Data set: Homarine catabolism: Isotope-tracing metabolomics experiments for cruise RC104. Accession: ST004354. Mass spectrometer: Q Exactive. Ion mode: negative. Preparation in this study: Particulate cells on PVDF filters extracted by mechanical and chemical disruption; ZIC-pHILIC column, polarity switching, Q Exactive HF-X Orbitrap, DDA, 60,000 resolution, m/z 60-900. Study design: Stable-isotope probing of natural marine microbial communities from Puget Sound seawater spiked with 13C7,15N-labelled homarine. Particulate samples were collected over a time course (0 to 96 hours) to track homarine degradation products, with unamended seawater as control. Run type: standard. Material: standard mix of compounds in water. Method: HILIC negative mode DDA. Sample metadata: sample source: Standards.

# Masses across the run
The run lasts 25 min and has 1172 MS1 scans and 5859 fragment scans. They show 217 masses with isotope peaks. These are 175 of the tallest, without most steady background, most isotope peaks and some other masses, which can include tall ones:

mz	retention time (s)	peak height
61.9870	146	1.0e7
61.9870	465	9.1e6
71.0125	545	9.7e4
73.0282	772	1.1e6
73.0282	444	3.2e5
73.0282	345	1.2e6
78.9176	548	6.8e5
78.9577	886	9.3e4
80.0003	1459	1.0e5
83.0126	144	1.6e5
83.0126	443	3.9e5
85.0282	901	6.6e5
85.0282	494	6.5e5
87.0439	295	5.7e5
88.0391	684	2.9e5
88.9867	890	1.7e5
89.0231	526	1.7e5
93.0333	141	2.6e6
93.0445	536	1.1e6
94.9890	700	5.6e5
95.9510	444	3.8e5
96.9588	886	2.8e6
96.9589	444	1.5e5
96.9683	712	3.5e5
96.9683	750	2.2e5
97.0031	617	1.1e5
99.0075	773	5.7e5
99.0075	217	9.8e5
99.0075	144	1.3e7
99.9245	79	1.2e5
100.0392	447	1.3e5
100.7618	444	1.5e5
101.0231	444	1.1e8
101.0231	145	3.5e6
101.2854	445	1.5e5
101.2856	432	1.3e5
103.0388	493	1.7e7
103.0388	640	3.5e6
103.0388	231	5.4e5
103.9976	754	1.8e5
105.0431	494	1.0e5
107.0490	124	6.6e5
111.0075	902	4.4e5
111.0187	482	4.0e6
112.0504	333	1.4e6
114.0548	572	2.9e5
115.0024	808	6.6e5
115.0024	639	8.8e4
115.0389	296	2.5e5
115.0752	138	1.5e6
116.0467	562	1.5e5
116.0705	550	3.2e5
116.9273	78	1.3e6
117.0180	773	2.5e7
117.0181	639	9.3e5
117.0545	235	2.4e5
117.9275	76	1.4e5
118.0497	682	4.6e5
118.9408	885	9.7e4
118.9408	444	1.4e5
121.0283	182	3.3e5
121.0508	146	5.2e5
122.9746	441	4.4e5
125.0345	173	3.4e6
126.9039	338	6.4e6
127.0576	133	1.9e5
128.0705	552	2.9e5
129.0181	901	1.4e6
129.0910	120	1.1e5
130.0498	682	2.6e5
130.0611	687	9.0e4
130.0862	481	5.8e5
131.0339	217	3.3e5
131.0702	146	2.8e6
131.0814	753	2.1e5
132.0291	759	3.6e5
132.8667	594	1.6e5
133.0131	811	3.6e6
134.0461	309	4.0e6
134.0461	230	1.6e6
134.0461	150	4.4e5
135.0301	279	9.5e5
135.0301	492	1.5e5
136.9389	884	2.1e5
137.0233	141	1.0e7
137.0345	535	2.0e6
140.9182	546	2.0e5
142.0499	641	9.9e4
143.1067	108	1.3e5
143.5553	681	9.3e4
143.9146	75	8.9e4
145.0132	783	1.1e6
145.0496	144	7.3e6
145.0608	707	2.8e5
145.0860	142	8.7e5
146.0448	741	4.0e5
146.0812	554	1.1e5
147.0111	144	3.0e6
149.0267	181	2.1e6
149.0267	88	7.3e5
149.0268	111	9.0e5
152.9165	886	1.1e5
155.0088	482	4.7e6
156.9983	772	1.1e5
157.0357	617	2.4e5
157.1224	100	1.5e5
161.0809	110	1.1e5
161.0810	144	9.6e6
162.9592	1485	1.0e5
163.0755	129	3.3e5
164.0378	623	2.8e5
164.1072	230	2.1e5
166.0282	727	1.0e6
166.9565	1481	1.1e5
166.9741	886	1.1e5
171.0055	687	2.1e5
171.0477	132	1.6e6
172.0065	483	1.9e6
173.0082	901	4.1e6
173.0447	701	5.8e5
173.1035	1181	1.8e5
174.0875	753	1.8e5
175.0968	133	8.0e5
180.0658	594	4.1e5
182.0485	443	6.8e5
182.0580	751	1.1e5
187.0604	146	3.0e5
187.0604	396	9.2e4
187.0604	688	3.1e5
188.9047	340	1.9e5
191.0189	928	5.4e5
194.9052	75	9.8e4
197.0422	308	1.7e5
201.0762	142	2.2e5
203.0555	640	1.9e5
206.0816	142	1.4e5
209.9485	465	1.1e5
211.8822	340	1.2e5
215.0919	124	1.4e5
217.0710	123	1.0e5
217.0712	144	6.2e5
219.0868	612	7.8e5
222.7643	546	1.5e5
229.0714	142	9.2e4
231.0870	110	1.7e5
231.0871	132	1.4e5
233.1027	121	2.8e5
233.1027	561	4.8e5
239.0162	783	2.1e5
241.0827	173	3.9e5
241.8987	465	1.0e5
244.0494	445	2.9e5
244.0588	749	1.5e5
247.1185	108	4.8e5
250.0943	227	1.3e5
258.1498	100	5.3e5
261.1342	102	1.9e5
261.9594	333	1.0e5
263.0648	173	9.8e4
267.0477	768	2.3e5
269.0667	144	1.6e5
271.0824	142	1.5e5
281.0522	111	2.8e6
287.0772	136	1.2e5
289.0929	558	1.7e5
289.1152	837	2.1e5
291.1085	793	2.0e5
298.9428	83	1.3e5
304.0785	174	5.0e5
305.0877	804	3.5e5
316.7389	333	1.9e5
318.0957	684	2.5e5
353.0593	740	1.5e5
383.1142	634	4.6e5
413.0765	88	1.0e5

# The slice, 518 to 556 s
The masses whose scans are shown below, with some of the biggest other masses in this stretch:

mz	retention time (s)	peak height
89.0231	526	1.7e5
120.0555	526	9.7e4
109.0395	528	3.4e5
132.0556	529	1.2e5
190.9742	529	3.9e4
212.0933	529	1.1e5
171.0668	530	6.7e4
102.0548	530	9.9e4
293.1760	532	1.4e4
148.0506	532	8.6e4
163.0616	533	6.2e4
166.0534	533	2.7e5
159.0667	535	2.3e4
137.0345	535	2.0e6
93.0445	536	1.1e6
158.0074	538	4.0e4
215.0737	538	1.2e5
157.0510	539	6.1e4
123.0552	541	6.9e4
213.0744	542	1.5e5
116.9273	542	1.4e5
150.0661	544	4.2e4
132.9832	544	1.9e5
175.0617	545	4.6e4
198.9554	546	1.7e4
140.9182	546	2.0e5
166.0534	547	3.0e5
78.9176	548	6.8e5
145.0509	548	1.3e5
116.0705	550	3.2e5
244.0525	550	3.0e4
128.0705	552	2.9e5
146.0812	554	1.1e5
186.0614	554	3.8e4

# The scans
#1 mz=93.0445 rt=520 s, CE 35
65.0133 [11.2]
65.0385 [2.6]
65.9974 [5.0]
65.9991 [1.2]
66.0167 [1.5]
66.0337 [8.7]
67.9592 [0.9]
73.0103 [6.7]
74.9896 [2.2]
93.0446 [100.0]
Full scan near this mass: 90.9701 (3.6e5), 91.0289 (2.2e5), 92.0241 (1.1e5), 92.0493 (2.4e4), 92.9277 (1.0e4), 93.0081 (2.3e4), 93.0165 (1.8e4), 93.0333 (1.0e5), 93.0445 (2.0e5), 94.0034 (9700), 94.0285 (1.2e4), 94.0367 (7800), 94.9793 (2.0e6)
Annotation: Mass differences fit HCN to 66.0337, C2H4 to 65.0133. By mass alone: 66.0337 C4H4N-.

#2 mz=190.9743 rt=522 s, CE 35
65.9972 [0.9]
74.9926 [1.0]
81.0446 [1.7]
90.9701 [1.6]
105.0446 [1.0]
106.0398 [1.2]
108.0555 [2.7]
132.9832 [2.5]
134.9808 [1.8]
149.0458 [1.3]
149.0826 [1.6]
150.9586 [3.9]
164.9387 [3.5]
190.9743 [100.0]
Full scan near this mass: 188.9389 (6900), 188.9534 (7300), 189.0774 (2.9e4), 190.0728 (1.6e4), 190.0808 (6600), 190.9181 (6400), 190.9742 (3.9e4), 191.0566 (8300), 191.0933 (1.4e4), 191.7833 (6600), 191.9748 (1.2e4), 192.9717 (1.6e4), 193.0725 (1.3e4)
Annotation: Reads as inorganic or metal-containing ion. This scan alone may not settle the call. Estimated probability 0.78.

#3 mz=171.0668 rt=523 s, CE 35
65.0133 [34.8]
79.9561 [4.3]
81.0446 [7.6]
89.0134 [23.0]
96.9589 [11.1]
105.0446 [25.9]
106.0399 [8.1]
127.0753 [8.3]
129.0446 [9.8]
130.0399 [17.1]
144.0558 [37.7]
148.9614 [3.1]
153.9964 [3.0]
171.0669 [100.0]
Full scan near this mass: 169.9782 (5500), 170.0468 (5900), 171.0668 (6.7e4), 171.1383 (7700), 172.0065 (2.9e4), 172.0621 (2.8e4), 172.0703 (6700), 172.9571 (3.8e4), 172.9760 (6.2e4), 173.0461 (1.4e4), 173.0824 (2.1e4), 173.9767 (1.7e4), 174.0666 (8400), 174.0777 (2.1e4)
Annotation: Ion formula probably C9H7N4-. This spectrum alone may not be enough to confirm it. Estimated probability 0.79.
Assigned peaks:
- 171.0669 = C9H7N4- precursor
- 144.0558 = C8H6N3- (loss of HCN)
- 130.0399 = C7H4N3- (loss of C2H3N)
- 129.0446 = C8H5N2- (loss of CH2N2)
- 106.0399 = C5H4N3- (loss of C4H3N)
- 105.0446 = C6H5N2- (loss of C3H2N2)
- 65.0133 = C3HN2-

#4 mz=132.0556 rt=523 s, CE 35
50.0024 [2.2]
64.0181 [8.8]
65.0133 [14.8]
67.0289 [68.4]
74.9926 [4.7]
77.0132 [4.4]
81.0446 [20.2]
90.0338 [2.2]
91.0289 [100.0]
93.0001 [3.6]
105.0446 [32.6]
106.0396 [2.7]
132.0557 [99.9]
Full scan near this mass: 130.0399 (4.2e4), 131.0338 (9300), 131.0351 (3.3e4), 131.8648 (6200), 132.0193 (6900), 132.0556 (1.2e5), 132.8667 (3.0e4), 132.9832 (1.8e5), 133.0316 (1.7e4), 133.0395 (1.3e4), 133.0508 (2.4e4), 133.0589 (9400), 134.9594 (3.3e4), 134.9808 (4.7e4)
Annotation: Ion formula probably C7H6N3-. This spectrum alone may not be enough to confirm it. Estimated probability 0.61.
Assigned peaks:
- 132.0557 = C7H6N3- precursor
- 105.0446 = C6H5N2- (loss of HCN)
- 91.0289 = C5H3N2- (loss of C2H3N)
- 77.0132 = C4HN2- (loss of C3H5N)
- 67.0289 = C3H3N2- (loss of C4H3N)
- 65.0133 = C3HN2- (loss of C4H5N)
- 64.0181 = C4H2N- (loss of C3H4N2)

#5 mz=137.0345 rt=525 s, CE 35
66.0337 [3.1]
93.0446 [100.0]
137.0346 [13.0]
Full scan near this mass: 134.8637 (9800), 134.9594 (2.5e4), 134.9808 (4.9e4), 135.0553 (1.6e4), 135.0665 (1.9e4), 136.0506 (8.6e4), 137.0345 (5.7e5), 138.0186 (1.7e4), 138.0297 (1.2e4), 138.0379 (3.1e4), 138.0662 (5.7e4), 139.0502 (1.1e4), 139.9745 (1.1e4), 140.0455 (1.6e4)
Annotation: Ion formula probably C6H5N2O2-. Estimated probability 0.51.
Assigned peaks:
- 137.0346 = C6H5N2O2- precursor
- 93.0446 = C5H5N2- (loss of CO2)

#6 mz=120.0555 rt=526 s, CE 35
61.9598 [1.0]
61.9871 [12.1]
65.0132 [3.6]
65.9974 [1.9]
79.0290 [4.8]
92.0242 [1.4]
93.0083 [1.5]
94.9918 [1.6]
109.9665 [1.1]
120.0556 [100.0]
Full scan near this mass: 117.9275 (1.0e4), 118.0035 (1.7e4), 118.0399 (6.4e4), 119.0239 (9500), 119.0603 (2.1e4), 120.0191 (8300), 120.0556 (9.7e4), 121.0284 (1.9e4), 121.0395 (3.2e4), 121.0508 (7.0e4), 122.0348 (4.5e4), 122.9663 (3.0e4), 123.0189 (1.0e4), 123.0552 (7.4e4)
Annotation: Mass differences fit C2H4 to 92.0242. By mass alone: 79.0290 C4H3N2-.

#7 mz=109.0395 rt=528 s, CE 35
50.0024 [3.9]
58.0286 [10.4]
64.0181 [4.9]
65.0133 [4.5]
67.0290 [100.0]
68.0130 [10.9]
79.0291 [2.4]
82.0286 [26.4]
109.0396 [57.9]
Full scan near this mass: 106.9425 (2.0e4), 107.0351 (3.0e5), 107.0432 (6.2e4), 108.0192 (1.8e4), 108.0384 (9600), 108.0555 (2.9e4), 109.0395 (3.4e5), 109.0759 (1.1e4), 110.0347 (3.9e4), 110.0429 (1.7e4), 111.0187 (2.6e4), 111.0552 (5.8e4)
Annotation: Mass differences fit HCN to 82.0286, C2H2O to 67.0290. By mass alone: 82.0286 C4H4NO-, 68.0130 C3H2NO-, 67.0290 C3H3N2-.

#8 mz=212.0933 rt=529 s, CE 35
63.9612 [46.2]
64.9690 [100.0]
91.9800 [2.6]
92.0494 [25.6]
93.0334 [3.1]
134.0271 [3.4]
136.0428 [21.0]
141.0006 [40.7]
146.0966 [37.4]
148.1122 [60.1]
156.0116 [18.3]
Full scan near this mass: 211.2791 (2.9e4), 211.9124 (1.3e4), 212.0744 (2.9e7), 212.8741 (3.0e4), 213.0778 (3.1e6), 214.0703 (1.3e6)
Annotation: By mass alone: 148.1122 C10H14N-, 146.0966 C10H12N-, 92.0494 C6H6N-. The spectrum may be mixed.

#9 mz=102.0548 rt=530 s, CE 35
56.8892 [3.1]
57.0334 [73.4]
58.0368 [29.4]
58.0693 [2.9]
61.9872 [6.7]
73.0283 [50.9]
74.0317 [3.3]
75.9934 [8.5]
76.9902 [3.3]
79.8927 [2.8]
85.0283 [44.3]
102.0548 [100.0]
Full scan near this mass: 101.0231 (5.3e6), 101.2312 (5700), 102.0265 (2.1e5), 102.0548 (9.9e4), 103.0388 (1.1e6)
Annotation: Ion C4H8NO2-, likely [M-H]- of C4H9NO2; structure open. Estimated probability 0.85. The spectrum may be mixed.
Possible structures for C4H9NO2 [M-H]- (probability):
- 3-aminoisobutanoic acid, CC(CN)C(=O)O 0.14
- not listed 0.86
Assigned peaks:
- 102.0548 = C4H8NO2- precursor
- 85.0283 = C4H5O2- (loss of NH3)
- 73.0283 = C3H5O2- (loss of CH3N)
- 57.0334 = C3H5O- (loss of CH3NO)

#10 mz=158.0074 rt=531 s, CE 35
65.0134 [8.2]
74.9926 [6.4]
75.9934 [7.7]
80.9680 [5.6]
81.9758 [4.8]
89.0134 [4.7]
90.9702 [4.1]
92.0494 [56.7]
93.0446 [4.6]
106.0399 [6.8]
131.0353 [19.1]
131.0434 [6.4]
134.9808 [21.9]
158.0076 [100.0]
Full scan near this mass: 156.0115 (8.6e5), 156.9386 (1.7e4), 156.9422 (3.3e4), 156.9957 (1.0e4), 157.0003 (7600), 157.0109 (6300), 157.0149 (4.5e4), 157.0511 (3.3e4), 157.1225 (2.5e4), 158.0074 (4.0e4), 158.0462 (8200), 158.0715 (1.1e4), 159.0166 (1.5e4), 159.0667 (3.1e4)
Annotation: No annotation.

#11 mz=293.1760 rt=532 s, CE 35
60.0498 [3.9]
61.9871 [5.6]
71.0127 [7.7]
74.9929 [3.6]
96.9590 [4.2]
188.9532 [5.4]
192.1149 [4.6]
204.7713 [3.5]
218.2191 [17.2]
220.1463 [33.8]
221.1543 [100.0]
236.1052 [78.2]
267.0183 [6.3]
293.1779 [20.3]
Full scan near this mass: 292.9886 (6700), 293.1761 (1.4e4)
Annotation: Ion C14H29O4S-, likely [M-H]- of C14H30O4S; structure open. Estimated probability 0.88.
Assigned peaks:
- 293.1779 = C14H29O4S- precursor
- 221.1543 = C11H25O2S- (loss of C3H4O2)
- 96.9590 = HO4S-
- 71.0127 = C3H3O2-

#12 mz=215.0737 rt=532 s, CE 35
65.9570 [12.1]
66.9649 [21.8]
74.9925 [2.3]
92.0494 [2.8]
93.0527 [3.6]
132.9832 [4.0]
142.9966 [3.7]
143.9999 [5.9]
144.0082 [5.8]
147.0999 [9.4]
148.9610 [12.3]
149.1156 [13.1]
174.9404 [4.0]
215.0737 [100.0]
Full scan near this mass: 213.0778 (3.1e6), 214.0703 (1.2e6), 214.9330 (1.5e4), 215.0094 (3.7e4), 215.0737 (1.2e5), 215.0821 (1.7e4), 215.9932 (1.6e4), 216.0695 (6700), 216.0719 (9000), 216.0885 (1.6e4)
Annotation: Unknown.

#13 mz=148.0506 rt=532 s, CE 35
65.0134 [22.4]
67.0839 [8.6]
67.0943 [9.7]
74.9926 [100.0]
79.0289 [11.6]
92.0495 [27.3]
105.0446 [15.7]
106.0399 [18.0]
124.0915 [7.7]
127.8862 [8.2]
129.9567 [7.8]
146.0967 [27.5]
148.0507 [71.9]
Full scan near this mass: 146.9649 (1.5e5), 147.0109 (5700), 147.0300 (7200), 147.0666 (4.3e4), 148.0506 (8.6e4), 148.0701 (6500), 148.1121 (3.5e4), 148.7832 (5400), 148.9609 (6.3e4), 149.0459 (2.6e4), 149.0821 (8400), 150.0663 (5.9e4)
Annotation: Mass differences fit C2H2O to 106.0399, HNCO to 105.0446. By mass alone: 105.0446 C6H5N2-, 92.0495 C6H6N-, 79.0289 C4H3N2-.

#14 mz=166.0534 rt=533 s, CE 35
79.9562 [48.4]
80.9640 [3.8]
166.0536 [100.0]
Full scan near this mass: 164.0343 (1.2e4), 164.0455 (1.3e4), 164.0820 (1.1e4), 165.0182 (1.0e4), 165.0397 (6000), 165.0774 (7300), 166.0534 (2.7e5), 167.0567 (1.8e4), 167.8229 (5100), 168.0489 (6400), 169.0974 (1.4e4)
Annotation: Reads as inorganic or metal-containing ion. Estimated probability 0.80.

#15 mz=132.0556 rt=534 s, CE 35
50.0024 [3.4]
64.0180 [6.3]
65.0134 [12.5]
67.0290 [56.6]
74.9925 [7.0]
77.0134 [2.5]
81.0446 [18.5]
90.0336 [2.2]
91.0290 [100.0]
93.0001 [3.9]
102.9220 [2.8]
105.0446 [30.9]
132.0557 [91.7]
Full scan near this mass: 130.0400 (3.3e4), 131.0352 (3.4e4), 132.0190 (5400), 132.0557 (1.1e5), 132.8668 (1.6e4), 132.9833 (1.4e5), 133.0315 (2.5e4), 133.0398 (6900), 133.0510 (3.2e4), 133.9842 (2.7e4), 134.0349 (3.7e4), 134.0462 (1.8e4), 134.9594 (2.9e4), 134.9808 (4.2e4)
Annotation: Ion formula probably C7H6N3-. This spectrum alone may not be enough to confirm it. Estimated probability 0.69.
Assigned peaks:
- 132.0557 = C7H6N3- precursor
- 105.0446 = C6H5N2- (loss of HCN)
- 91.0290 = C5H3N2- (loss of C2H3N)
- 67.0290 = C3H3N2- (loss of C4H3N)
- 65.0134 = C3HN2- (loss of C4H5N)
- 64.0180 = C4H2N- (loss of C3H4N2)

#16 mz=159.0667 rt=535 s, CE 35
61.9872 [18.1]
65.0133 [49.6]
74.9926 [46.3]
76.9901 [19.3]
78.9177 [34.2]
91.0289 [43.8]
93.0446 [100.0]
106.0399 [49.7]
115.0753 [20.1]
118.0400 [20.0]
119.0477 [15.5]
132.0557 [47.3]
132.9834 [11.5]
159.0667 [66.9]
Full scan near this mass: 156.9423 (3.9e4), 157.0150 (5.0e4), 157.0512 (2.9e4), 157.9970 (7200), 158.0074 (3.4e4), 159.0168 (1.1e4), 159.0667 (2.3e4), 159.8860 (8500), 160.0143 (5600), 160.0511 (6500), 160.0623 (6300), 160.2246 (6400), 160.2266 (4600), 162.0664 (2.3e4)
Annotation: Ion formula probably C8H7N4-. This spectrum alone may not be enough to confirm it. Estimated probability 0.80.
Assigned peaks:
- 159.0667 = C8H7N4- precursor
- 132.0557 = C7H6N3- (loss of HCN)
- 119.0477 = C6H5N3-•
- 118.0400 = C6H4N3- (loss of C2H3N)
- 106.0399 = C5H4N3- (loss of C3H3N)
- 93.0446 = C5H5N2- (loss of C3H2N2)
- 91.0289 = C5H3N2- (loss of C3H4N2)
- 65.0133 = C3HN2- (loss of C5H6N2)

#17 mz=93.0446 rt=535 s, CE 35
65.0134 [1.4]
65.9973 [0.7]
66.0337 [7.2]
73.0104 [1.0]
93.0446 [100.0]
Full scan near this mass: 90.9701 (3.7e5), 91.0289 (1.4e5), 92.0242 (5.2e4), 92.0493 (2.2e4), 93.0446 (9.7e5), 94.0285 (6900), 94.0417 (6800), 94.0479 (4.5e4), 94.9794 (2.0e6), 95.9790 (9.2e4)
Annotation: Appears at about the same time as scan 5, whose fragments include this mass, so it may be a piece formed before the scan. From this scan alone: Ion C5H5N2-, likely [M-H]- of C5H6N2; structure open. Estimated probability 0.87.
Assigned peaks:
- 93.0446 = C5H5N2- precursor
- 66.0337 = C4H4N- (loss of HCN)
- 65.0134 = C3HN2- (loss of C2H4)

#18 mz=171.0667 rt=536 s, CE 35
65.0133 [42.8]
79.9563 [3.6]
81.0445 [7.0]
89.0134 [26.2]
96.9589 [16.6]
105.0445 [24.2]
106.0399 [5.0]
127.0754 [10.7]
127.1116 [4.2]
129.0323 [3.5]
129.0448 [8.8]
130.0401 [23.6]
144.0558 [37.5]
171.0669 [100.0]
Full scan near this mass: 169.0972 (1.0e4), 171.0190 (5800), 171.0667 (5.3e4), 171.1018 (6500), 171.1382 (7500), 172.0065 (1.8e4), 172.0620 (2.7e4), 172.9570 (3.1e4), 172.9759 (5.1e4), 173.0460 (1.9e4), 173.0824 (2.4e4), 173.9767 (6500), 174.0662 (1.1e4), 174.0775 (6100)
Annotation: Ion formula probably C9H7N4-. Another ion of the same compound would help confirm this. Estimated probability 0.57.
Assigned peaks:
- 171.0669 = C9H7N4- precursor
- 144.0558 = C8H6N3- (loss of HCN)
- 130.0401 = C7H4N3- (loss of C2H3N)
- 129.0448 = C8H5N2- (loss of CH2N2)
- 106.0399 = C5H4N3- (loss of C4H3N)
- 105.0445 = C6H5N2- (loss of C3H2N2)
- 65.0133 = C3HN2-

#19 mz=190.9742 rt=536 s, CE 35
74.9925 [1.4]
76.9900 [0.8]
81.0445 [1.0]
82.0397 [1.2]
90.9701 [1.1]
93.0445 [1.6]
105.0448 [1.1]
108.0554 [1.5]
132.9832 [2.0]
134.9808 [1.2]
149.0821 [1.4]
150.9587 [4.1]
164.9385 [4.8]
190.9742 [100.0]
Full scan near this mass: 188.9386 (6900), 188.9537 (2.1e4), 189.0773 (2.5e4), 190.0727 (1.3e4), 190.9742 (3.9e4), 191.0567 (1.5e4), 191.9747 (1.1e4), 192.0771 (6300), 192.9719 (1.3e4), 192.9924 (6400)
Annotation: Reads as inorganic or metal-containing ion. This scan alone may not settle the call. Estimated probability 0.78.

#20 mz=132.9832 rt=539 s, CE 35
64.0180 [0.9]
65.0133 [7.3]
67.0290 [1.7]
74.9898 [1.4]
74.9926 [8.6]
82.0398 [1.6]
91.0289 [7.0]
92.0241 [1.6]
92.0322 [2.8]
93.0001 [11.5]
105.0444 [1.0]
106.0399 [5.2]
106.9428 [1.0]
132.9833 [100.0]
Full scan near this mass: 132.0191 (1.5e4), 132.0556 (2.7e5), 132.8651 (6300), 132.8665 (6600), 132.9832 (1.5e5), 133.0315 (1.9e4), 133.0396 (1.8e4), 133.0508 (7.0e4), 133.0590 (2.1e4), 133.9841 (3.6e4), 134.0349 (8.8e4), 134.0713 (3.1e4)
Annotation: No confident match or formula.

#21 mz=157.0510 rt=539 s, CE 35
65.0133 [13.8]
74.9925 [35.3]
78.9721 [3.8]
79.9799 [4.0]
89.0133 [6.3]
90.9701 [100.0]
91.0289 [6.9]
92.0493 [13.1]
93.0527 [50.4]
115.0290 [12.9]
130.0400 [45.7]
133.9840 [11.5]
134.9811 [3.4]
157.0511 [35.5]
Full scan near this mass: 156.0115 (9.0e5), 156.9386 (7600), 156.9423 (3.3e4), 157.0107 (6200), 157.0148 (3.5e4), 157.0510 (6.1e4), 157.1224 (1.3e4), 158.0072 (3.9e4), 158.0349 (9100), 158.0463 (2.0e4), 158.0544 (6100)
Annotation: Mass differences fit HCN to 130.0400. By mass alone: 92.0493 C6H6N-. The spectrum may be mixed.

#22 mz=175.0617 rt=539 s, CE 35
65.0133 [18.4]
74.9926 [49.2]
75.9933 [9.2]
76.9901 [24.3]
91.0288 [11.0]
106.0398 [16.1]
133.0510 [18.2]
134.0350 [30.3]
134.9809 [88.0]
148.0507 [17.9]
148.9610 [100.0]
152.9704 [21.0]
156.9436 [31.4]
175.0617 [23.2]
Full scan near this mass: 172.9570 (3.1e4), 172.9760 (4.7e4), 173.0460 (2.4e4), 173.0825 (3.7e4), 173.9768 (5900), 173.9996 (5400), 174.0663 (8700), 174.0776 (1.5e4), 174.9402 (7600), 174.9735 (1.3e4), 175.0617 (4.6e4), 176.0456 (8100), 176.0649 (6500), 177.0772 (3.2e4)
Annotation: Mass differences fit HCN to 148.0507, C2H2O to 133.0510. By mass alone: 91.0288 C5H3N2-.

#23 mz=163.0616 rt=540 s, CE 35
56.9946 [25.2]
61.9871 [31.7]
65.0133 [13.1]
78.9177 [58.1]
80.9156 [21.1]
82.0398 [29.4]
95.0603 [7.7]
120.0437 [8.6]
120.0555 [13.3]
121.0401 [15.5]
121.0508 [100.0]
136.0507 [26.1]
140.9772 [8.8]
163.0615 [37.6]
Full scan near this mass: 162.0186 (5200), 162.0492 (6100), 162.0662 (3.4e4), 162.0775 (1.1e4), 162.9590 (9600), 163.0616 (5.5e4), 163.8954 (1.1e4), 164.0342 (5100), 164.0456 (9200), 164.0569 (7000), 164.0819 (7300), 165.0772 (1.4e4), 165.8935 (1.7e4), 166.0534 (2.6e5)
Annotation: Ion formula probably C7H7N4O-. This spectrum alone may not be enough to confirm it. Estimated probability 0.79.
Assigned peaks:
- 163.0615 = C7H7N4O- precursor
- 136.0507 = C6H6N3O- (loss of HCN)
- 121.0508 = C5H5N4- (loss of C2H2O)
- 121.0401 = C6H5N2O- (loss of CH2N2)
- 120.0555 = C6H6N3- (loss of HNCO)
- 95.0603 = C5H7N2- (loss of C2N2O)
- 82.0398 = C3H4N3- (loss of C4H3NO)
- 65.0133 = C3HN2- (loss of C4H6N2O)

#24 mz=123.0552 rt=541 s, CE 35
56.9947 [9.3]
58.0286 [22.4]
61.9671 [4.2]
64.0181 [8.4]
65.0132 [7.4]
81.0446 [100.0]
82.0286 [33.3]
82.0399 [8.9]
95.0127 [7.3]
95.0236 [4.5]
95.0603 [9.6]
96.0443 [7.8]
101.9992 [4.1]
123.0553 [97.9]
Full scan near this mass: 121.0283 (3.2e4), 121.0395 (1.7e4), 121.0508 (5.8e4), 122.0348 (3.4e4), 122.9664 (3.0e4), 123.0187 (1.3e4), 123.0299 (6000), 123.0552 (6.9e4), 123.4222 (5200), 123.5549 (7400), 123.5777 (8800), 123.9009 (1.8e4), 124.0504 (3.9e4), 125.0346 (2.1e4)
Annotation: Mass differences fit C2H2O to 81.0446. By mass alone: 95.0603 C5H7N2-, 82.0286 C4H4NO-, 81.0446 C4H5N2-.

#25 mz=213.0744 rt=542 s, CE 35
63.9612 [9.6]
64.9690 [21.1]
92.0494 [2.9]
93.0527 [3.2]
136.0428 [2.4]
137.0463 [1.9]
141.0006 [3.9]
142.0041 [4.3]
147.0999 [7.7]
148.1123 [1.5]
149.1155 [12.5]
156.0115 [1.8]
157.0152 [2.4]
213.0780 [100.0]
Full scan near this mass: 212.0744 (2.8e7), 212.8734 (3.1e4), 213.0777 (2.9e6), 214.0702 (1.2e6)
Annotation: By mass alone: 92.0494 C6H6N-. The spectrum may be mixed.

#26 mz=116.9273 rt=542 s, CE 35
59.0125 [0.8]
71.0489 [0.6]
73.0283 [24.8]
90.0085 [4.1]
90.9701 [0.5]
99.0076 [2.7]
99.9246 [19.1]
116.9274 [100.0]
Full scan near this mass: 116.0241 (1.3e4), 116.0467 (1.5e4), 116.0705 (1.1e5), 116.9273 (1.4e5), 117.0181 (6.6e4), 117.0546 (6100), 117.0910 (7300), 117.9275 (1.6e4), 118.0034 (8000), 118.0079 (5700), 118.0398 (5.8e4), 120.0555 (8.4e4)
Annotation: Not annotated.

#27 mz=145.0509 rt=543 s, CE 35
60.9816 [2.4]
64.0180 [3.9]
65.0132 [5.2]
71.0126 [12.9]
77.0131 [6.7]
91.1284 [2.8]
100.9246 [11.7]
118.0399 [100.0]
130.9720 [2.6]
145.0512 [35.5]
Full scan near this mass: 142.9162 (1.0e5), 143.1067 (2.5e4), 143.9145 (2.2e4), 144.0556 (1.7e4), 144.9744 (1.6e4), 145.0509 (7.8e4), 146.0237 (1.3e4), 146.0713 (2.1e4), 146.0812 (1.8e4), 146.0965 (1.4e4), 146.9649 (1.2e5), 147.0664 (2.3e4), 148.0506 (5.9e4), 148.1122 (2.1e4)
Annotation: Ion formula probably C7H5N4-. Estimated probability 0.81.
Assigned peaks:
- 145.0512 = C7H5N4- precursor
- 118.0399 = C6H4N3- (loss of HCN)
- 77.0131 = C4HN2- (loss of C3H4N2)
- 65.0132 = C3HN2- (loss of C4H4N2)

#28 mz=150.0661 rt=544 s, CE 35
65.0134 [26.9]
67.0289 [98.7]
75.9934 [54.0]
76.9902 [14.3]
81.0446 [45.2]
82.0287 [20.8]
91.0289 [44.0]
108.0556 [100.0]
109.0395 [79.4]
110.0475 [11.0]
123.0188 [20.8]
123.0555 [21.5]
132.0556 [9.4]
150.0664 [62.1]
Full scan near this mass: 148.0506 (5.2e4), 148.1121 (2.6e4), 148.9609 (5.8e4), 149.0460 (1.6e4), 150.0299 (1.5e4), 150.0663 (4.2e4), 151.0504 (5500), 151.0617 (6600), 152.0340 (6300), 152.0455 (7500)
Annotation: Ion formula probably C7H8N3O-. This scan alone may not settle the call. Estimated probability 0.73.
Assigned peaks:
- 150.0664 = C7H8N3O- precursor
- 132.0556 = C7H6N3- (loss of H2O)
- 123.0555 = C6H7N2O- (loss of HCN)
- 110.0475 = C5H6N2O-•
- 109.0395 = C5H5N2O- (loss of C2H3N)
- 108.0556 = C5H6N3- (loss of C2H2O)
- 91.0289 = C5H3N2- (loss of C2H5NO)
- 82.0287 = C4H4NO- (loss of C3H4N2)
- 81.0446 = C4H5N2- (loss of C3H3NO)
- 67.0289 = C3H3N2- (loss of C4H5NO)
- 65.0134 = C3HN2- (loss of C4H7NO)

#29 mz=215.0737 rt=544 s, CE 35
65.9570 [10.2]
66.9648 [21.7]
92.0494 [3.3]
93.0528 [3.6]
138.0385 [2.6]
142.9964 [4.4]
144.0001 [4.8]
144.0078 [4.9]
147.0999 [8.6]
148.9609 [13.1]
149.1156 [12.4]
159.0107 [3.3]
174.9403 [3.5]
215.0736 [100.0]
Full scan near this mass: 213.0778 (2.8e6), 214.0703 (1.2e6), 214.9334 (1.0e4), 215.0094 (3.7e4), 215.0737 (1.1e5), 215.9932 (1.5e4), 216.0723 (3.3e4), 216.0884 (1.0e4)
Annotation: Mass differences fit C4H8 to 159.0107.

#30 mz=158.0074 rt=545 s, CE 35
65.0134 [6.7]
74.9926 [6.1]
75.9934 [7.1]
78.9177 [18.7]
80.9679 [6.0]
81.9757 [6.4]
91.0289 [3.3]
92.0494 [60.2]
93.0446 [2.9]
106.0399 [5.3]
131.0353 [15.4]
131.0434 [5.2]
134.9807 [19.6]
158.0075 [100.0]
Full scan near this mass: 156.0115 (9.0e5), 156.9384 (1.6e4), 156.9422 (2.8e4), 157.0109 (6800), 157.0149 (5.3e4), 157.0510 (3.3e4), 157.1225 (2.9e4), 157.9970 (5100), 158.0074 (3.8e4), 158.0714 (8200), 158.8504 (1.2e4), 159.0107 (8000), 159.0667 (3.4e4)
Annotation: By mass alone: 91.0289 C5H3N2-.

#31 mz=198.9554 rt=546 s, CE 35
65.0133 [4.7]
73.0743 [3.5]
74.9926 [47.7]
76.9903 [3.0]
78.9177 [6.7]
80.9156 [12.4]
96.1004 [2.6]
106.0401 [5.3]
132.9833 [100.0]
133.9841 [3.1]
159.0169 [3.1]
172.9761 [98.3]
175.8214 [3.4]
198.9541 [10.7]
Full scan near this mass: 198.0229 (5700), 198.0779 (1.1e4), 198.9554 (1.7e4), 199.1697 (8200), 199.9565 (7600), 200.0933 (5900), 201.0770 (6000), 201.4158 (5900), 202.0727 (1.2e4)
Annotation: Reads as inorganic or metal-containing ion. Estimated probability 0.80.

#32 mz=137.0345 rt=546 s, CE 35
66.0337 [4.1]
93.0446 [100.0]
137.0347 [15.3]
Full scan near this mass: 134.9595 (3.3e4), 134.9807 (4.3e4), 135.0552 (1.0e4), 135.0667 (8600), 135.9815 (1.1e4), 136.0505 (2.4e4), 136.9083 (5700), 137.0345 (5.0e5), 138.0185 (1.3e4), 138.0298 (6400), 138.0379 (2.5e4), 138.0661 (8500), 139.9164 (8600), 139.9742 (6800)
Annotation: Ion formula probably C6H5N2O2-. Estimated probability 0.52.
Assigned peaks:
- 137.0347 = C6H5N2O2- precursor
- 93.0446 = C5H5N2- (loss of CO2)
- 66.0337 = C4H4N- (loss of C2HNO2)

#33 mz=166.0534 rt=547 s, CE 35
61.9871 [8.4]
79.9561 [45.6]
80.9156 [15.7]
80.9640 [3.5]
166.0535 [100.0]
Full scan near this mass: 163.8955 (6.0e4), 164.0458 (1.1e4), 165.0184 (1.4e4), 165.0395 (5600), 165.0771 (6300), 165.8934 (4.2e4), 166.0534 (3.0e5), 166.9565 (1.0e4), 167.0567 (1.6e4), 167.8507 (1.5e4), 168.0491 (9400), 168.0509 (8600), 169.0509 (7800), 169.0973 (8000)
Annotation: Reads as inorganic or metal-containing ion. Estimated probability 0.80.

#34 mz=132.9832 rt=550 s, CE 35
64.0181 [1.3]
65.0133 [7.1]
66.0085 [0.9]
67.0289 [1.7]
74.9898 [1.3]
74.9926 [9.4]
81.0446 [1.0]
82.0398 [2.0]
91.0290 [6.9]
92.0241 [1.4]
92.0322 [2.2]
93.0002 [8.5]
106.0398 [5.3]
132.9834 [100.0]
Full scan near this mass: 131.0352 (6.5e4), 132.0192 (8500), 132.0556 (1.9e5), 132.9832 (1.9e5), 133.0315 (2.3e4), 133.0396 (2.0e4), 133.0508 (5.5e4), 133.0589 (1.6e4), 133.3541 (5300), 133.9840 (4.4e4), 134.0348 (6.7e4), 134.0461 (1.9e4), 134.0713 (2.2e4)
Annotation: Not annotated.

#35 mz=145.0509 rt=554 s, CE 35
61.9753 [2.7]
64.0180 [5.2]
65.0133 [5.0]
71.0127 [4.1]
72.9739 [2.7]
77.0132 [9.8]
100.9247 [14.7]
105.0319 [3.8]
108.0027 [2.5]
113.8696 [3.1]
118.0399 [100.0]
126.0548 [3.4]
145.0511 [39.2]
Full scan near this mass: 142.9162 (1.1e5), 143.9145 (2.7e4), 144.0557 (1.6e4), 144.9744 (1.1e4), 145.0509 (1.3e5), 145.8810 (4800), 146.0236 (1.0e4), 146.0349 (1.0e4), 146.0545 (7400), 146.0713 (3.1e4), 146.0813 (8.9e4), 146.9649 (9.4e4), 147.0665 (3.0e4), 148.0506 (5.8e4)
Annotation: Ion C7H5N4-, likely [M-H]- of C7H6N4; structure open. Estimated probability 0.79.
Assigned peaks:
- 145.0511 = C7H5N4- precursor
- 118.0399 = C6H4N3- (loss of HCN)
- 77.0132 = C4HN2- (loss of C3H4N2)
- 65.0133 = C3HN2- (loss of C4H4N2)
- 64.0180 = C4H2N- (loss of C3H3N3)

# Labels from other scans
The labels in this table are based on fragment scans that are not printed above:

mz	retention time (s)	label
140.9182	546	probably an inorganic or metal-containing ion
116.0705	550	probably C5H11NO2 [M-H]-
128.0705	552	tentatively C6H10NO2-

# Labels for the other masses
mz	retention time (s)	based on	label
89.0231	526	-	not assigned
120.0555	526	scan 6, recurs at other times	not assigned (perhaps background, or a peak's tail)
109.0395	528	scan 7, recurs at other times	not assigned (perhaps background, or a peak's tail)
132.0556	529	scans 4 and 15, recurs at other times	tentatively C7H6N3- (perhaps background, or a peak's tail)
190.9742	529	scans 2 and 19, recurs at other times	probably an inorganic or metal-containing ion (perhaps background, or a peak's tail)
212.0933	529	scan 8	not assigned
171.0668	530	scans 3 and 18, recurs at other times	tentatively C9H7N4- (perhaps background, or a peak's tail)
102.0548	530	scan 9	probably C4H9NO2 [M-H]- (the spectrum may be mixed)
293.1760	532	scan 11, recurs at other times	probably C14H30O4S [M-H]- (perhaps background, or a peak's tail)
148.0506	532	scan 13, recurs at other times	not assigned (perhaps background, or a peak's tail)
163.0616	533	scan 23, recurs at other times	tentatively C7H7N4O- (perhaps background, or a peak's tail)
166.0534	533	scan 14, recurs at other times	probably an inorganic or metal-containing ion (perhaps background, or a peak's tail)
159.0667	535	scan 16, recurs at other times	tentatively C8H7N4- (perhaps background, or a peak's tail)
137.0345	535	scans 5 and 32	tentatively C6H5N2O2-
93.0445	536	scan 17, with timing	C5H5N2-, probably an in-source fragment of the molecule that gives 137.0345 (tentatively C6H5N2O2-)
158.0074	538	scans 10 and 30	not assigned
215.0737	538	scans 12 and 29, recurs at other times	not assigned (perhaps background, or a peak's tail)
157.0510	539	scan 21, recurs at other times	not assigned (perhaps background, or a peak's tail)
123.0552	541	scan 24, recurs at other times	not assigned (perhaps background, or a peak's tail)
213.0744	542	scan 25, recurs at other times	not assigned (perhaps background, or a peak's tail)
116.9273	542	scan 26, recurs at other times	not assigned (perhaps background, or a peak's tail)
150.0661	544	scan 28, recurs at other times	tentatively C7H8N3O- (perhaps background, or a peak's tail)
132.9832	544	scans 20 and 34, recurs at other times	not assigned (perhaps background, or a peak's tail)
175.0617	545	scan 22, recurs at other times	not assigned (perhaps background, or a peak's tail)
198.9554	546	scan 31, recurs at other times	probably an inorganic or metal-containing ion (perhaps background, or a peak's tail)
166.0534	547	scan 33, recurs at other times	probably an inorganic or metal-containing ion (perhaps background, or a peak's tail)
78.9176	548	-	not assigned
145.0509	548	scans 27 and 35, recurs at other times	probably C7H6N4 [M-H]- (perhaps background, or a peak's tail)
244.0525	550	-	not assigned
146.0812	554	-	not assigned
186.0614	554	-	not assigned